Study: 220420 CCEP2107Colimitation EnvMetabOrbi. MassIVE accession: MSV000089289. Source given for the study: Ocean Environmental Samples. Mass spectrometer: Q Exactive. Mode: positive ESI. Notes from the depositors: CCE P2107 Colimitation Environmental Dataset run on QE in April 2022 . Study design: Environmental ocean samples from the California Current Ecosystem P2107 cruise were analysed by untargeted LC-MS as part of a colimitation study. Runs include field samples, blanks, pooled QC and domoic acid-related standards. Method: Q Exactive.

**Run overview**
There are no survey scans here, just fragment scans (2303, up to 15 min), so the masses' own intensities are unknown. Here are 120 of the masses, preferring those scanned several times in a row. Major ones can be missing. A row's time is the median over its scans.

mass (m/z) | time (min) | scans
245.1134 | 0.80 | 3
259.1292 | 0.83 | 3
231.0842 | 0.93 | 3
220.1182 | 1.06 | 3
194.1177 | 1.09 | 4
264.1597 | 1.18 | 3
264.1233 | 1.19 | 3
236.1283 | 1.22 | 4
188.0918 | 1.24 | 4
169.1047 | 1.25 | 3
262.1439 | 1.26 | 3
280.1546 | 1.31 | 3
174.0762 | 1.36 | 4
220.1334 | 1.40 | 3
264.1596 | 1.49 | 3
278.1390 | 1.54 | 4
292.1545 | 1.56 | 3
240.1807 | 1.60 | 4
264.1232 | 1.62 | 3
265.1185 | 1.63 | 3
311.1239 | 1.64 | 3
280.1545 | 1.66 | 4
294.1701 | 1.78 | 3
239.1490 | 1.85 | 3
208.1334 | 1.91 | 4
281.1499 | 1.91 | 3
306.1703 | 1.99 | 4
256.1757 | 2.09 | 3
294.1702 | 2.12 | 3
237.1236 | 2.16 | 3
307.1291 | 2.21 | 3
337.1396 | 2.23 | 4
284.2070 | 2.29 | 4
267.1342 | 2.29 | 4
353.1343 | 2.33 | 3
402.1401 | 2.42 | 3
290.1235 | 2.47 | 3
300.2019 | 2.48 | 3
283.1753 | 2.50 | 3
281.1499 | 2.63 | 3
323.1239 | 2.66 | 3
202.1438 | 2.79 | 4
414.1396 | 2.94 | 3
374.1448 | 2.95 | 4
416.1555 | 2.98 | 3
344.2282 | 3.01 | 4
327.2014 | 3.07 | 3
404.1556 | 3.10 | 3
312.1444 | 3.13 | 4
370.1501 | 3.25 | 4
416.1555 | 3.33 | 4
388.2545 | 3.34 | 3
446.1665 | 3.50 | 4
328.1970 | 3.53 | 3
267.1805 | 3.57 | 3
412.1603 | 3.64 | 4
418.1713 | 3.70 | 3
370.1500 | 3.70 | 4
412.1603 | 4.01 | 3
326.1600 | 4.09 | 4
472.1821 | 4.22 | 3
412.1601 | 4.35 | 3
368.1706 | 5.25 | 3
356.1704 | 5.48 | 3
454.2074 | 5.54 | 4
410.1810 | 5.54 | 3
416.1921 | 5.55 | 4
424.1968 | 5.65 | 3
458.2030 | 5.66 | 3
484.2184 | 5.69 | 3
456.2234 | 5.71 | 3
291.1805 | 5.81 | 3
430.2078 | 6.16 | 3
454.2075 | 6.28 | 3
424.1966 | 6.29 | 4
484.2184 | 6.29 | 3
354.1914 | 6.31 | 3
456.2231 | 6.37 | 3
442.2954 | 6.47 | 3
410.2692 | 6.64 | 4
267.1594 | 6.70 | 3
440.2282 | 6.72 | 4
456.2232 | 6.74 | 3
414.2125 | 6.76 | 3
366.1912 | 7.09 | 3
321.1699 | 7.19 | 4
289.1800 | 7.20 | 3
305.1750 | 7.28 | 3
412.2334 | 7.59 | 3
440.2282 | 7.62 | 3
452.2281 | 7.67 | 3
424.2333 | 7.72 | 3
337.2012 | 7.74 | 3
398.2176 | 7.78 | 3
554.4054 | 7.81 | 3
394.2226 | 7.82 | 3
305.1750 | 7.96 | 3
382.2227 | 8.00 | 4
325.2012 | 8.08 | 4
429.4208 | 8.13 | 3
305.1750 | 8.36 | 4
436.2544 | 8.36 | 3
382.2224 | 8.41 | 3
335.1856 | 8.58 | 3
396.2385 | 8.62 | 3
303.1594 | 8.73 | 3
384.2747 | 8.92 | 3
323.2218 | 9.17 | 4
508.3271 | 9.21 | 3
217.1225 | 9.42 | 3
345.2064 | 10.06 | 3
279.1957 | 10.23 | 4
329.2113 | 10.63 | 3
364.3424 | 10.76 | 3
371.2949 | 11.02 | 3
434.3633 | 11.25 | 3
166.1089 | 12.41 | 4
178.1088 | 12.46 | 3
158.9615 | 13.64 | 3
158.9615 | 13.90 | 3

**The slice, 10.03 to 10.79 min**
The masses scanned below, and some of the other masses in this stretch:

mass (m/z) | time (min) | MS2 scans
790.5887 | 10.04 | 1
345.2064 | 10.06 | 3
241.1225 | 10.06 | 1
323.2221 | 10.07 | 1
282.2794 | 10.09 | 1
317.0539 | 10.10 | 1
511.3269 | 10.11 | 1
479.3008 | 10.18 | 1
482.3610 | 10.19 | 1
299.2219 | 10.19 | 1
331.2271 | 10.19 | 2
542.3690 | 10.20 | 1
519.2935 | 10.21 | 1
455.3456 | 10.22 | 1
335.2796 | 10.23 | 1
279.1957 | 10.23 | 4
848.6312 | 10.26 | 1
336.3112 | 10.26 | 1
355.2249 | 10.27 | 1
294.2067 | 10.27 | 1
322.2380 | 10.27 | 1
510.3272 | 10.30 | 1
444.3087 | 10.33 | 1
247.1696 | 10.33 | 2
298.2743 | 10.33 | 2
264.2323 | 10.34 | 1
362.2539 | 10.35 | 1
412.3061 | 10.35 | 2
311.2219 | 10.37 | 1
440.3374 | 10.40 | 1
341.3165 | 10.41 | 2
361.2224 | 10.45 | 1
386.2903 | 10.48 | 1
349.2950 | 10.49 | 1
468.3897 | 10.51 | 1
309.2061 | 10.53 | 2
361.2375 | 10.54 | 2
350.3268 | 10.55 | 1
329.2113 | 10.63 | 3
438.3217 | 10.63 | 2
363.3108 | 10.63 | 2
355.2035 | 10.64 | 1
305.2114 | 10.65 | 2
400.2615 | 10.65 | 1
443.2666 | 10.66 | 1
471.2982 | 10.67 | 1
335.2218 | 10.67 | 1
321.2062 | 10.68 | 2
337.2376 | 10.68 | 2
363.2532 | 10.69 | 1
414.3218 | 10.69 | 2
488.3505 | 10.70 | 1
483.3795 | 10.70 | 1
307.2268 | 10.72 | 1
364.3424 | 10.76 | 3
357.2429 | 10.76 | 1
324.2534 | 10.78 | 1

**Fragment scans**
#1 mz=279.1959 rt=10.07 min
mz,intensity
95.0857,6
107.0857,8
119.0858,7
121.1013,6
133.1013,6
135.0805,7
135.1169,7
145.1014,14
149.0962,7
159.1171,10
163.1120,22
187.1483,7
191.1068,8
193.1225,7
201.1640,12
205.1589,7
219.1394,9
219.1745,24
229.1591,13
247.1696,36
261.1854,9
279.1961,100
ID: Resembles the [M+H]+ spectrum of Methyl jasmonate (CCC=CCC1C(=O)CCC1CC(=O)OC, m/z 225.1485); the precursor differs by +C4H6. So [M+H]+ of C17H26O3. Treat the relationship as a lead only.
Peak formulas, by exact mass: m/z 95.0857 C7H11+; m/z 107.0857 C8H11+; m/z 119.0858 C9H11+; m/z 121.1013 C9H13+; m/z 133.1013 C10H13+; m/z 135.1169 C10H15+; m/z 149.0962 C10H13O+; m/z 159.1171 C12H15+; m/z 163.1120 C11H15O+; m/z 187.1483 C14H19+ (loss of C3H8O3); m/z 191.1068 C12H15O2+ (loss of C5H12O); m/z 193.1225 C12H17O2+ (loss of C5H10O); m/z 201.1640 C15H21+ (loss of C2H6O3); m/z 205.1589 C14H21O+ (loss of C3H6O2); m/z 219.1745 C15H23O+ (loss of C2H4O2); m/z 229.1591 C16H21O+; m/z 247.1696 C16H23O2+ (loss of CH4O); m/z 261.1854 C17H25O2+ (loss of H2O); m/z 279.1961 C17H27O3+ (precursor)

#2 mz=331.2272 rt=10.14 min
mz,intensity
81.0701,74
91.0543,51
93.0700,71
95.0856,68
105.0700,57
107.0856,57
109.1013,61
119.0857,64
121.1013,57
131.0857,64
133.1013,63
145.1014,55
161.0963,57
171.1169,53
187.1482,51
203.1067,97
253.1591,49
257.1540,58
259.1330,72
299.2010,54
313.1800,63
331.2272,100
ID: Composition C21H31O3+; not identified further. (p = 1.00).
Peak formulas, by exact mass: m/z 81.0701 C6H9+; m/z 91.0543 C7H7+; m/z 93.0700 C7H9+; m/z 95.0856 C7H11+; m/z 105.0700 C8H9+; m/z 107.0856 C8H11+; m/z 109.1013 C8H13+; m/z 119.0857 C9H11+; m/z 121.1013 C9H13+; m/z 131.0857 C10H11+; m/z 133.1013 C10H13+; m/z 161.0963 C11H13O+; m/z 171.1169 C13H15+; m/z 187.1482 C14H19+; m/z 203.1067 C13H15O2+; m/z 253.1591 C18H21O+; m/z 257.1540 C17H21O2+ (loss of C4H10O); m/z 259.1330 C16H19O3+ (loss of C5H12); m/z 299.2010 C20H27O2+ (loss of CH4O); m/z 331.2272 C21H31O3+ (precursor)

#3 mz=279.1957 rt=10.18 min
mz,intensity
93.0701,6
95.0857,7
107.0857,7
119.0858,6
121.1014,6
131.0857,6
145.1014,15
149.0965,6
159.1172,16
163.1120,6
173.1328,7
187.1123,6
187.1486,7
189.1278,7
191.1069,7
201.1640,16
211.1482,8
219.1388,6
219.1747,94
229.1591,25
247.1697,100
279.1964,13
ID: Level 3: related to the [M+H]+ ion of Methyl jasmonate, CCC=CCC1C(=O)CCC1CC(=O)OC, with +C4H6 (+54.0470 Da). Formula C17H26O3, [M+H]+. The scaffold is a hypothesis.
Peak formulas, by exact mass: m/z 93.0701 C7H9+; m/z 95.0857 C7H11+; m/z 107.0857 C8H11+; m/z 119.0858 C9H11+; m/z 121.1014 C9H13+; m/z 131.0857 C10H11+; m/z 149.0965 C10H13O+; m/z 159.1172 C12H15+; m/z 163.1120 C11H15O+; m/z 173.1328 C13H17+; m/z 187.1486 C14H19+ (loss of C3H8O3); m/z 189.1278 C13H17O+ (loss of C4H10O2); m/z 191.1069 C12H15O2+ (loss of C5H12O); m/z 201.1640 C15H21+ (loss of C2H6O3); m/z 219.1388 C14H19O2+ (loss of C3H8O); m/z 219.1747 C15H23O+ (loss of C2H4O2); m/z 229.1591 C16H21O+; m/z 247.1697 C16H23O2+ (loss of CH4O); m/z 279.1964 C17H27O3+ (precursor)

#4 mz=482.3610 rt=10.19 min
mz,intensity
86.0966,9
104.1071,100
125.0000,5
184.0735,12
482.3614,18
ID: Probably LPC O-16:0, C24H52NO6P, as [M+H]+. (p = 0.84).
Peak formulas, by exact mass: m/z 86.0966 C5H12N+; m/z 104.1071 C5H14NO+; m/z 125.0000 C2H6O4P+; m/z 184.0735 C5H15NO4P+; m/z 482.3614 C24H53NO6P+ (precursor)

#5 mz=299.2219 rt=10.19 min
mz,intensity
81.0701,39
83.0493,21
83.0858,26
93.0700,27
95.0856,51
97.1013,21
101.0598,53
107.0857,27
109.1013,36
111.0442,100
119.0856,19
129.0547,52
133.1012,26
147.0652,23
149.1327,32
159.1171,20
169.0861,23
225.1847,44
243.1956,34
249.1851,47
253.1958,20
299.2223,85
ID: Ion C17H31O4+, likely [M+H]+ of C17H30O4; structure open. (p = 0.83).
Peak formulas, by exact mass: m/z 81.0701 C6H9+; m/z 83.0493 C5H7O+; m/z 83.0858 C6H11+; m/z 93.0700 C7H9+; m/z 95.0856 C7H11+; m/z 97.1013 C7H13+; m/z 101.0598 C5H9O2+; m/z 107.0857 C8H11+; m/z 109.1013 C8H13+; m/z 111.0442 C6H7O2+; m/z 119.0856 C9H11+; m/z 129.0547 C6H9O3+; m/z 133.1012 C10H13+; m/z 147.0652 C6H11O4+; m/z 149.1327 C11H17+; m/z 159.1171 C12H15+; m/z 169.0861 C9H13O3+; m/z 225.1847 C14H25O2+ (loss of C3H6O2); m/z 243.1956 C14H27O3+ (loss of C3H4O); m/z 249.1851 C16H25O2+; m/z 299.2223 C17H31O4+ (precursor)

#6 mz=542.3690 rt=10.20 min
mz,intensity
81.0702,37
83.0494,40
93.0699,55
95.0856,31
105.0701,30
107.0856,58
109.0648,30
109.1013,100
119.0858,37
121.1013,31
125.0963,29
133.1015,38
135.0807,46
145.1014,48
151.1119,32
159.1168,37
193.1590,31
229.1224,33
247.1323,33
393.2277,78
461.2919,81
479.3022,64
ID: Ion C29H52NO8+, likely [M+NH4]+ of C29H48O8; structure open. (p = 0.86).
Peak formulas, by exact mass: m/z 81.0702 C6H9+; m/z 83.0494 C5H7O+; m/z 93.0699 C7H9+; m/z 95.0856 C7H11+; m/z 105.0701 C8H9+; m/z 107.0856 C8H11+; m/z 109.0648 C7H9O+; m/z 109.1013 C8H13+; m/z 119.0858 C9H11+; m/z 121.1013 C9H13+; m/z 125.0963 C8H13O+; m/z 133.1015 C10H13+; m/z 135.0807 C9H11O+; m/z 151.1119 C10H15O+; m/z 159.1168 C12H15+; m/z 193.1590 C13H21O+; m/z 229.1224 C15H17O2+; m/z 247.1323 C15H19O3+; m/z 479.3022 C27H43O7+

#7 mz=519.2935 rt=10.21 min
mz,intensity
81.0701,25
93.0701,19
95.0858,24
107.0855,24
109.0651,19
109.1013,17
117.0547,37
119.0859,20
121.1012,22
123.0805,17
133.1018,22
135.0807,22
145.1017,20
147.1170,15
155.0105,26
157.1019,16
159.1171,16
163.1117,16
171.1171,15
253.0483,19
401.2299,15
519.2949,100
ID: Ion C27H44NaO8+, likely [M+Na]+ of C27H44O8; structure open. A better scan would help confirm this. (p = 0.78).
Peak formulas, by exact mass: m/z 81.0701 C6H9+; m/z 93.0701 C7H9+; m/z 95.0858 C7H11+; m/z 107.0855 C8H11+; m/z 109.0651 C7H9O+; m/z 109.1013 C8H13+; m/z 117.0547 C5H9O3+; m/z 119.0859 C9H11+; m/z 121.1012 C9H13+; m/z 123.0805 C8H11O+; m/z 133.1018 C10H13+; m/z 135.0807 C9H11O+; m/z 147.1170 C11H15+; m/z 157.1019 C12H13+; m/z 159.1171 C12H15+; m/z 163.1117 C11H15O+; m/z 171.1171 C13H15+; m/z 401.2299 C22H34NaO5+; m/z 519.2949 C27H44NaO8+ (precursor)

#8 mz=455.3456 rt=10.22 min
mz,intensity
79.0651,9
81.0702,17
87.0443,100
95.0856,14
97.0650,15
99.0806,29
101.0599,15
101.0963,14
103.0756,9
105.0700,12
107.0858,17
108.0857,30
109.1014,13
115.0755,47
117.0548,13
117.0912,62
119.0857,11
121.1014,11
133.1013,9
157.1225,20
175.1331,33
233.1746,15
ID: Small ions: 157.1225 C9H17O2+, 133.1013 C10H13+, 121.1014 C9H13+, 119.0857 C9H11+, 117.0912 C6H13O2+, 117.0548 C5H9O3+, 115.0755 C6H11O2+, 109.1014 C8H13+, 107.0858 C8H11+, 105.0700 C8H9+, 103.0756 C5H11O2+, 101.0963 C6H13O+, 101.0599 C5H9O2+, 99.0806 C6H11O+, 97.0650 C6H9O+, 95.0856 C7H11+, 87.0443 C4H7O2+, 81.0702 C6H9+. Formula: undetermined. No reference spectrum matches.

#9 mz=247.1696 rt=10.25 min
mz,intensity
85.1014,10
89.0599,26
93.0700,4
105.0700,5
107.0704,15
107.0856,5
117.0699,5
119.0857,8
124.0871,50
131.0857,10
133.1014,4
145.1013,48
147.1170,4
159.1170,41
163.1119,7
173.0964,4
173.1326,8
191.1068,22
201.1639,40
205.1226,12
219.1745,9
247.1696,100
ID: Composition C16H23O2+; not identified further. (p = 1.00).
Peak formulas, by exact mass: m/z 85.1014 C6H13+; m/z 93.0700 C7H9+; m/z 105.0700 C8H9+; m/z 107.0856 C8H11+; m/z 117.0699 C9H9+; m/z 119.0857 C9H11+; m/z 131.0857 C10H11+; m/z 133.1014 C10H13+; m/z 147.1170 C11H15+; m/z 159.1170 C12H15+ (loss of C4H8O2); m/z 163.1119 C11H15O+ (loss of C5H8O); m/z 173.0964 C12H13O+ (loss of C4H10O); m/z 173.1326 C13H17+ (loss of C3H6O2); m/z 191.1068 C12H15O2+ (loss of C4H8); m/z 201.1639 C15H21+ (loss of CH2O2); m/z 205.1226 C13H17O2+ (loss of C3H6); m/z 219.1745 C15H23O+ (loss of CO); m/z 247.1696 C16H23O2+ (precursor)

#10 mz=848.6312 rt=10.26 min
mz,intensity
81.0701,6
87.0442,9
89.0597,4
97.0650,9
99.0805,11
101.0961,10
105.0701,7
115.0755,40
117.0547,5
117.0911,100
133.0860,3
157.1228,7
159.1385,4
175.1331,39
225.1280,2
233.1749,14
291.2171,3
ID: Likely CC(O)COC(C)COC(C)COC(C)COC(C)COC(C)COC(C)COC(C)COC(C)COC(C)COC(C)COC(C)COC(C)COC(C)CO (C42H86O15, [M+NH4]+). (p = 0.78).
Peak formulas, by exact mass: m/z 81.0701 C6H9+; m/z 87.0442 C4H7O2+; m/z 89.0597 C4H9O2+ (piece *COC(C)CO); m/z 97.0650 C6H9O+; m/z 99.0805 C6H11O+; m/z 101.0961 C6H13O+; m/z 105.0701 C8H9+; m/z 115.0755 C6H11O2+; m/z 117.0547 C5H9O3+; m/z 117.0911 C6H13O2+; m/z 157.1228 C9H17O2+; m/z 175.1331 C9H19O3+; m/z 233.1749 C12H25O4+
Chance of each structure for C42H86O15 [M+NH4]+: CC(O)COC(C)COC(C)COC(C)COC(C)COC(C)COC(C)COC(C)COC(C)COC(C)COC(C)COC(C)COC(C)COC(C)CO, p=0.78; not listed, p=0.22

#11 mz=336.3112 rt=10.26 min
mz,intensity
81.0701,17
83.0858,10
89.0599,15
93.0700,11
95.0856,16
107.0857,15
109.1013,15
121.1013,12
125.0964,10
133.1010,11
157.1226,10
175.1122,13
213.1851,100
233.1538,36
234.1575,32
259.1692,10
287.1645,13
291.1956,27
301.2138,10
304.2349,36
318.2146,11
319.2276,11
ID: Best ion formula, uncertain: C18H42NO4+. A better scan would help confirm this. Some main peaks are unassigned, so the spectrum may be mixed.

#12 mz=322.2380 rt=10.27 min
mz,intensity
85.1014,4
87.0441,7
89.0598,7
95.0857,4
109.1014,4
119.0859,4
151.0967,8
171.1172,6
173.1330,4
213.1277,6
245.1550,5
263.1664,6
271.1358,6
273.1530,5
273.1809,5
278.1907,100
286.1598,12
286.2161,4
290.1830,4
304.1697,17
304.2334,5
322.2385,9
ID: Ion C19H32NO3+, likely [M+NH4]+ of C19H28O3; structure open. Some main peaks are unassigned, so the spectrum may be mixed.

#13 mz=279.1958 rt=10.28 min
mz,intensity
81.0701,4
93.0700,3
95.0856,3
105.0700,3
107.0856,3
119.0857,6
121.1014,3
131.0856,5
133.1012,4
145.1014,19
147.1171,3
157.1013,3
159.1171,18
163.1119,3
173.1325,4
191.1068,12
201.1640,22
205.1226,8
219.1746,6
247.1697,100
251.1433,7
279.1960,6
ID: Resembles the [M+H]+ spectrum of Methyl jasmonate (CCC=CCC1C(=O)CCC1CC(=O)OC, m/z 225.1485); the precursor differs by +C4H6. So [M+H]+ of C17H26O3. The formula is firmer than the structure.
Peak formulas, by exact mass: m/z 81.0701 C6H9+; m/z 93.0700 C7H9+; m/z 95.0856 C7H11+; m/z 105.0700 C8H9+; m/z 107.0856 C8H11+; m/z 119.0857 C9H11+; m/z 121.1014 C9H13+; m/z 131.0856 C10H11+; m/z 133.1012 C10H13+; m/z 147.1171 C11H15+; m/z 159.1171 C12H15+; m/z 163.1119 C11H15O+; m/z 173.1325 C13H17+; m/z 191.1068 C12H15O2+ (loss of C5H12O); m/z 201.1640 C15H21+ (loss of C2H6O3); m/z 205.1226 C13H17O2+ (loss of C4H10O); m/z 219.1746 C15H23O+ (loss of C2H4O2); m/z 247.1697 C16H23O2+ (loss of CH4O); m/z 279.1960 C17H27O3+ (precursor)

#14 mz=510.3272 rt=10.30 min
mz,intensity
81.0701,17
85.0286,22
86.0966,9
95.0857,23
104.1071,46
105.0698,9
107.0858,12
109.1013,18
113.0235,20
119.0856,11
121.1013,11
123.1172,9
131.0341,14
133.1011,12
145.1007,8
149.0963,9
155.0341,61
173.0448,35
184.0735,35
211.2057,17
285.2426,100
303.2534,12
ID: Small ions: 173.0448 C7H9O5+, 155.0341 C7H7O4+, 149.0963 C10H13O+, 133.1011 C10H13+, 131.0341 C5H7O4+, 123.1172 C9H15+, 121.1013 C9H13+, 119.0856 C9H11+, 113.0235 C5H5O3+, 109.1013 C8H13+, 107.0858 C8H11+, 105.0698 C8H9+, 104.1071 C5H14NO+, 95.0857 C7H11+, 86.0966 C5H12N+, 85.0286 C4H5O2+, 81.0701 C6H9+. Formula: undetermined. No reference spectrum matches.

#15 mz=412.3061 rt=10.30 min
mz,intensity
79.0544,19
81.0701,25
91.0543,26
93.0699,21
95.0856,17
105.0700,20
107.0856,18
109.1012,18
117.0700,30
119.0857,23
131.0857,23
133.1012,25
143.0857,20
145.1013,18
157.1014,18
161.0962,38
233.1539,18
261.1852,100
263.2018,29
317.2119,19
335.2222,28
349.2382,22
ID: Best ion formula, uncertain: C23H42NO5+. (p = 0.53).
Peak formulas, by exact mass: m/z 79.0544 C6H7+; m/z 81.0701 C6H9+; m/z 91.0543 C7H7+; m/z 93.0699 C7H9+; m/z 95.0856 C7H11+; m/z 105.0700 C8H9+; m/z 107.0856 C8H11+; m/z 109.1012 C8H13+; m/z 117.0700 C9H9+; m/z 119.0857 C9H11+; m/z 131.0857 C10H11+; m/z 133.1012 C10H13+; m/z 143.0857 C11H11+; m/z 157.1014 C12H13+; m/z 161.0962 C11H13O+; m/z 263.2018 C17H27O2+; m/z 317.2119 C20H29O3+; m/z 335.2222 C20H31O4+; m/z 349.2382 C21H33O4+

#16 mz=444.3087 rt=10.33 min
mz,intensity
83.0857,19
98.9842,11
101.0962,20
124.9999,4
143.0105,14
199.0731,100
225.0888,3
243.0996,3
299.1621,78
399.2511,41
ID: Ion C20H47NO7P+, likely [M+NH4]+ of C20H43O7P; structure open. (p = 0.85).
Peak formulas, by exact mass: m/z 83.0857 C6H11+; m/z 98.9842 H4O4P+; m/z 101.0962 C6H13O+; m/z 124.9999 C2H6O4P+; m/z 143.0105 C2H8O5P+; m/z 199.0731 C6H16O5P+; m/z 299.1621 C12H28O6P+; m/z 399.2511 C18H40O7P+ (loss of C2H7N)
Chance of each structure for C20H43O7P [M+NH4]+: CCCCCCOCCOP(=O)(OCCOCCCC)OCCOCCCC (in silico), p=0.10; not listed, p=0.90

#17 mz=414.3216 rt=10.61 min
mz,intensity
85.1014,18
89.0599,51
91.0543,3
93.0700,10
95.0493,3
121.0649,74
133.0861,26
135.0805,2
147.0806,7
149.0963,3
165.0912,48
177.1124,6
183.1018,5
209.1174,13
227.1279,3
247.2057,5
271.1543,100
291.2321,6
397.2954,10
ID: Ion C23H44NO5+, likely [M+NH4]+ of C23H40O5; structure open. (p = 1.00).
Peak formulas, by exact mass: m/z 85.1014 C6H13+; m/z 93.0700 C7H9+; m/z 121.0649 C8H9O+; m/z 147.0806 C10H11O+; m/z 165.0912 C10H13O2+; m/z 183.1018 C10H15O3+; m/z 209.1174 C12H17O3+; m/z 271.1543 C14H23O5+; m/z 397.2954 C23H41O5+ (loss of NH3)

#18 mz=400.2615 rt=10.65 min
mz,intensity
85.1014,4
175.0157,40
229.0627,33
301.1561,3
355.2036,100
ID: Neutral losses: C2H7N to 355.2036. Ranked ion formulas (unconfirmed): C21H39NO4P+ 0.85. If C21H39NO4P+: assigned ions: 355.2036 C19H32O4P+, 229.0627 C10H14O4P+, 175.0157 C6H8O4P+, 85.1014 C6H13+. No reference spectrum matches.

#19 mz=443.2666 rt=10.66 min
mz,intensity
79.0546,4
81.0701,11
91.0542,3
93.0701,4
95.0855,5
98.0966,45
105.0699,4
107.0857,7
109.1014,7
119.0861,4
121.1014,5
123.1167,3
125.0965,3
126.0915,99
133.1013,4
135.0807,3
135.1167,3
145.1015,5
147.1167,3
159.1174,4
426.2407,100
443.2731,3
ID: Neutral losses: NH3 to 426.2407. Small ions: 126.0915 C7H12NO+, 109.1014 C8H13+, 107.0857 C8H11+, 98.0966 C6H12N+, 95.0855 C7H11+, 81.0701 C6H9+. Ranked ion formulas (unconfirmed): C27H36N2NaO2+ 0.16. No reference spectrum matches.

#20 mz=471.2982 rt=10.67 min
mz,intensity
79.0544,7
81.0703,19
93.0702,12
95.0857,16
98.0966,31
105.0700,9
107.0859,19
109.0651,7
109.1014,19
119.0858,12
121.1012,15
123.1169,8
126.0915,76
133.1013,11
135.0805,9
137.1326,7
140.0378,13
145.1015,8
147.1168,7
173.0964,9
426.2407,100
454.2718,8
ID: Neutral losses: C2H7N to 426.2407. Small ions: 147.1168 C11H15+, 137.1326 C10H17+, 135.0805 C9H11O+, 133.1013 C10H13+, 126.0915 C7H12NO+, 123.1169 C9H15+, 121.1012 C9H13+, 119.0858 C9H11+, 109.1014 C8H13+, 109.0651 C7H9O+, 107.0859 C8H11+, 105.0700 C8H9+, 98.0966 C6H12N+, 95.0857 C7H11+, 93.0702 C7H9+, 81.0703 C6H9+, 79.0544 C6H7+. Formula: undetermined. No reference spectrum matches.

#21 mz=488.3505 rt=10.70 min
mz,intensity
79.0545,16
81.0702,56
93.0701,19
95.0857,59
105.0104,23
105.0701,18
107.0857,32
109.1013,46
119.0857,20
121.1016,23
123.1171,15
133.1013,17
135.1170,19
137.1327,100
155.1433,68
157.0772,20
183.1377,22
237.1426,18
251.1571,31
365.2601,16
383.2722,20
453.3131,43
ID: Neutral losses: H2O + NH3 to 453.3131. Small ions: 155.1433 C10H19O+, 137.1327 C10H17+, 135.1170 C10H15+, 133.1013 C10H13+, 123.1171 C9H15+, 121.1016 C9H13+, 119.0857 C9H11+, 109.1013 C8H13+, 107.0857 C8H11+, 105.0701 C8H9+, 95.0857 C7H11+, 93.0701 C7H9+, 81.0702 C6H9+, 79.0545 C6H7+. Formula: undetermined. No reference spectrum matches.

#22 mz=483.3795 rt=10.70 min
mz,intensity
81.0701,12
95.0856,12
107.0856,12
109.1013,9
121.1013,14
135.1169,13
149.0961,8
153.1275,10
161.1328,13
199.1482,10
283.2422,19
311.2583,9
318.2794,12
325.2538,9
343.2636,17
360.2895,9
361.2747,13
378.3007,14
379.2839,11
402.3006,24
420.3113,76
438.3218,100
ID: Best ion formula, uncertain: C27H51N2O5+. This ion alone may not settle the call. (p = 0.55).
Peak formulas, by exact mass: m/z 81.0701 C6H9+; m/z 95.0856 C7H11+; m/z 107.0856 C8H11+; m/z 109.1013 C8H13+; m/z 121.1013 C9H13+; m/z 135.1169 C10H15+; m/z 149.0961 C10H13O+; m/z 153.1275 C10H17O+; m/z 161.1328 C12H17+; m/z 199.1482 C15H19+; m/z 311.2583 C19H35O3+; m/z 318.2794 C21H36NO+; m/z 378.3007 C23H40NO3+; m/z 379.2839 C23H39O4+; m/z 402.3006 C25H40NO3+; m/z 420.3113 C25H42NO4+; m/z 438.3218 C25H44NO5+ (loss of C2H7N)

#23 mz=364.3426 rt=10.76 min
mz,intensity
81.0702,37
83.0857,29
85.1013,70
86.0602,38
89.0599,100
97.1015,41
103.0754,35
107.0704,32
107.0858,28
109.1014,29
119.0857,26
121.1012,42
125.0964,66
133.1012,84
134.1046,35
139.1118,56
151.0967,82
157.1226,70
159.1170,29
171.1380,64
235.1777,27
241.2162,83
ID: Best ion formula, uncertain: C20H46NO4+. A better scan would help confirm this. (p = 0.74).
Peak formulas, by exact mass: m/z 81.0702 C6H9+; m/z 83.0857 C6H11+; m/z 85.1013 C6H13+; m/z 97.1015 C7H13+; m/z 103.0754 C5H11O2+; m/z 107.0704 C4H11O3+; m/z 107.0858 C8H11+; m/z 109.1014 C8H13+; m/z 119.0857 C9H11+; m/z 121.1012 C9H13+; m/z 125.0964 C8H13O+; m/z 133.1012 C10H13+; m/z 139.1118 C9H15O+; m/z 151.0967 C6H15O4+; m/z 157.1226 C9H17O2+; m/z 171.1380 C10H19O2+

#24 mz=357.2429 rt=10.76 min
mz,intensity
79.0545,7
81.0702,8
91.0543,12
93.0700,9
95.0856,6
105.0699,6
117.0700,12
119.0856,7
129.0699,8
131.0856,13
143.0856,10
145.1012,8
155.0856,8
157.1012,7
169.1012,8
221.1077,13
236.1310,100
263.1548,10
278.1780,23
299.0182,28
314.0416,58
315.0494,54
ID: Best ion formula, uncertain: C23H33O3+. A better scan would help confirm this. Some main peaks are unassigned, so the spectrum may be mixed.

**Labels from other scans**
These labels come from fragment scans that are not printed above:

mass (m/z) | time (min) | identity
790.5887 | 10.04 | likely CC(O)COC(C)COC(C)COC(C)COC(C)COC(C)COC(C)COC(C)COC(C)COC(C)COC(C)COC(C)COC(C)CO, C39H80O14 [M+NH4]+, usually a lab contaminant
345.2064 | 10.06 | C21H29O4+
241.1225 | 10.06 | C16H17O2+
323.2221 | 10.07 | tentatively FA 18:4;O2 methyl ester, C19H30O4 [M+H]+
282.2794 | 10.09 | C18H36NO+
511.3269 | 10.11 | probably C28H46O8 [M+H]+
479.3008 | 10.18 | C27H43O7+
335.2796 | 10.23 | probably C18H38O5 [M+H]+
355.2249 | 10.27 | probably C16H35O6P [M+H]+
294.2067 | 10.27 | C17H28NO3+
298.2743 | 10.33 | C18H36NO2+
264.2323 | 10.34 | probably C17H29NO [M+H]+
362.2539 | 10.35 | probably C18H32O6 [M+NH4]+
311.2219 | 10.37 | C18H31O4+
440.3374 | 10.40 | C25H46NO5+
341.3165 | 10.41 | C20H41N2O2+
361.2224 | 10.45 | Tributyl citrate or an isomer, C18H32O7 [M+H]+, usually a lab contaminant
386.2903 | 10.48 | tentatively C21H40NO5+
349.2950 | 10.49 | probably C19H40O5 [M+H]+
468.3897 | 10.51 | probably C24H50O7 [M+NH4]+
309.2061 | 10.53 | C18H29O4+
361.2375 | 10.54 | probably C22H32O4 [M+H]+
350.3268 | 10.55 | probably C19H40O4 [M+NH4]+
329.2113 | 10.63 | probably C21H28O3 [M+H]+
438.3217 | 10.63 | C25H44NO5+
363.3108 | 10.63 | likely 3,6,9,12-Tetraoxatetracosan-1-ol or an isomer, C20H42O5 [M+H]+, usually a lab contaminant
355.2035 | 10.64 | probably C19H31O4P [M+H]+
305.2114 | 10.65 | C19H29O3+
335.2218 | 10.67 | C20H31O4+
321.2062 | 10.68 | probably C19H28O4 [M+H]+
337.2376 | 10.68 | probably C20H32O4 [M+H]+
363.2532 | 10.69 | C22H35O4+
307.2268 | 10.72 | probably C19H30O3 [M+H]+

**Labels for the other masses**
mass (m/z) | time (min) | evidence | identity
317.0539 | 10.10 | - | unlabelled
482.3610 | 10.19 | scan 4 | likely LPC O-16:0, C24H52NO6P [M+H]+
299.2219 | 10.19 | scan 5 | probably C17H30O4 [M+H]+
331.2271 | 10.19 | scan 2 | C21H31O3+
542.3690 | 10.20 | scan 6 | probably C29H48O8 [M+NH4]+
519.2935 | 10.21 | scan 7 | probably C27H44O8 [M+Na]+
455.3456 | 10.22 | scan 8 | unlabelled
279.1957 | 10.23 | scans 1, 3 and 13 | probably C17H26O3 [M+H]+
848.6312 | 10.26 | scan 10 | likely CC(O)COC(C)COC(C)COC(C)COC(C)COC(C)COC(C)COC(C)COC(C)COC(C)COC(C)COC(C)COC(C)COC(C)CO, C42H86O15 [M+NH4]+, usually a lab contaminant
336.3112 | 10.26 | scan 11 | tentatively C18H42NO4+ (the spectrum may be mixed)
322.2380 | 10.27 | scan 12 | probably C19H28O3 [M+NH4]+ (the spectrum may be mixed)
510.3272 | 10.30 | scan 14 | unlabelled
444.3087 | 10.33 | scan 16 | probably C20H43O7P [M+NH4]+
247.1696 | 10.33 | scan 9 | C16H23O2+
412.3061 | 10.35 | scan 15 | tentatively C23H42NO5+
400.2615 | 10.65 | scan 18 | unlabelled
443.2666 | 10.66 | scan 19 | unlabelled
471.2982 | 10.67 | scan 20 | unlabelled
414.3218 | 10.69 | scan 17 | probably C23H40O5 [M+NH4]+
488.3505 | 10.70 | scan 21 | unlabelled
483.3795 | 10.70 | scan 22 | tentatively C27H51N2O5+
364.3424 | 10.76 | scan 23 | tentatively C20H46NO4+
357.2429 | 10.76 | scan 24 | tentatively C23H33O3+ (the spectrum may be mixed)
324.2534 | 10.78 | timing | probably [M+NH4]+ of the molecule that gives 307.2268 (C19H30O3)

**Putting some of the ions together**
- At 10.72 min, 2 masses probably come from one molecule, C19H30O3: 307.2268 [M+H]+ and 324.2534 [M+NH4]+.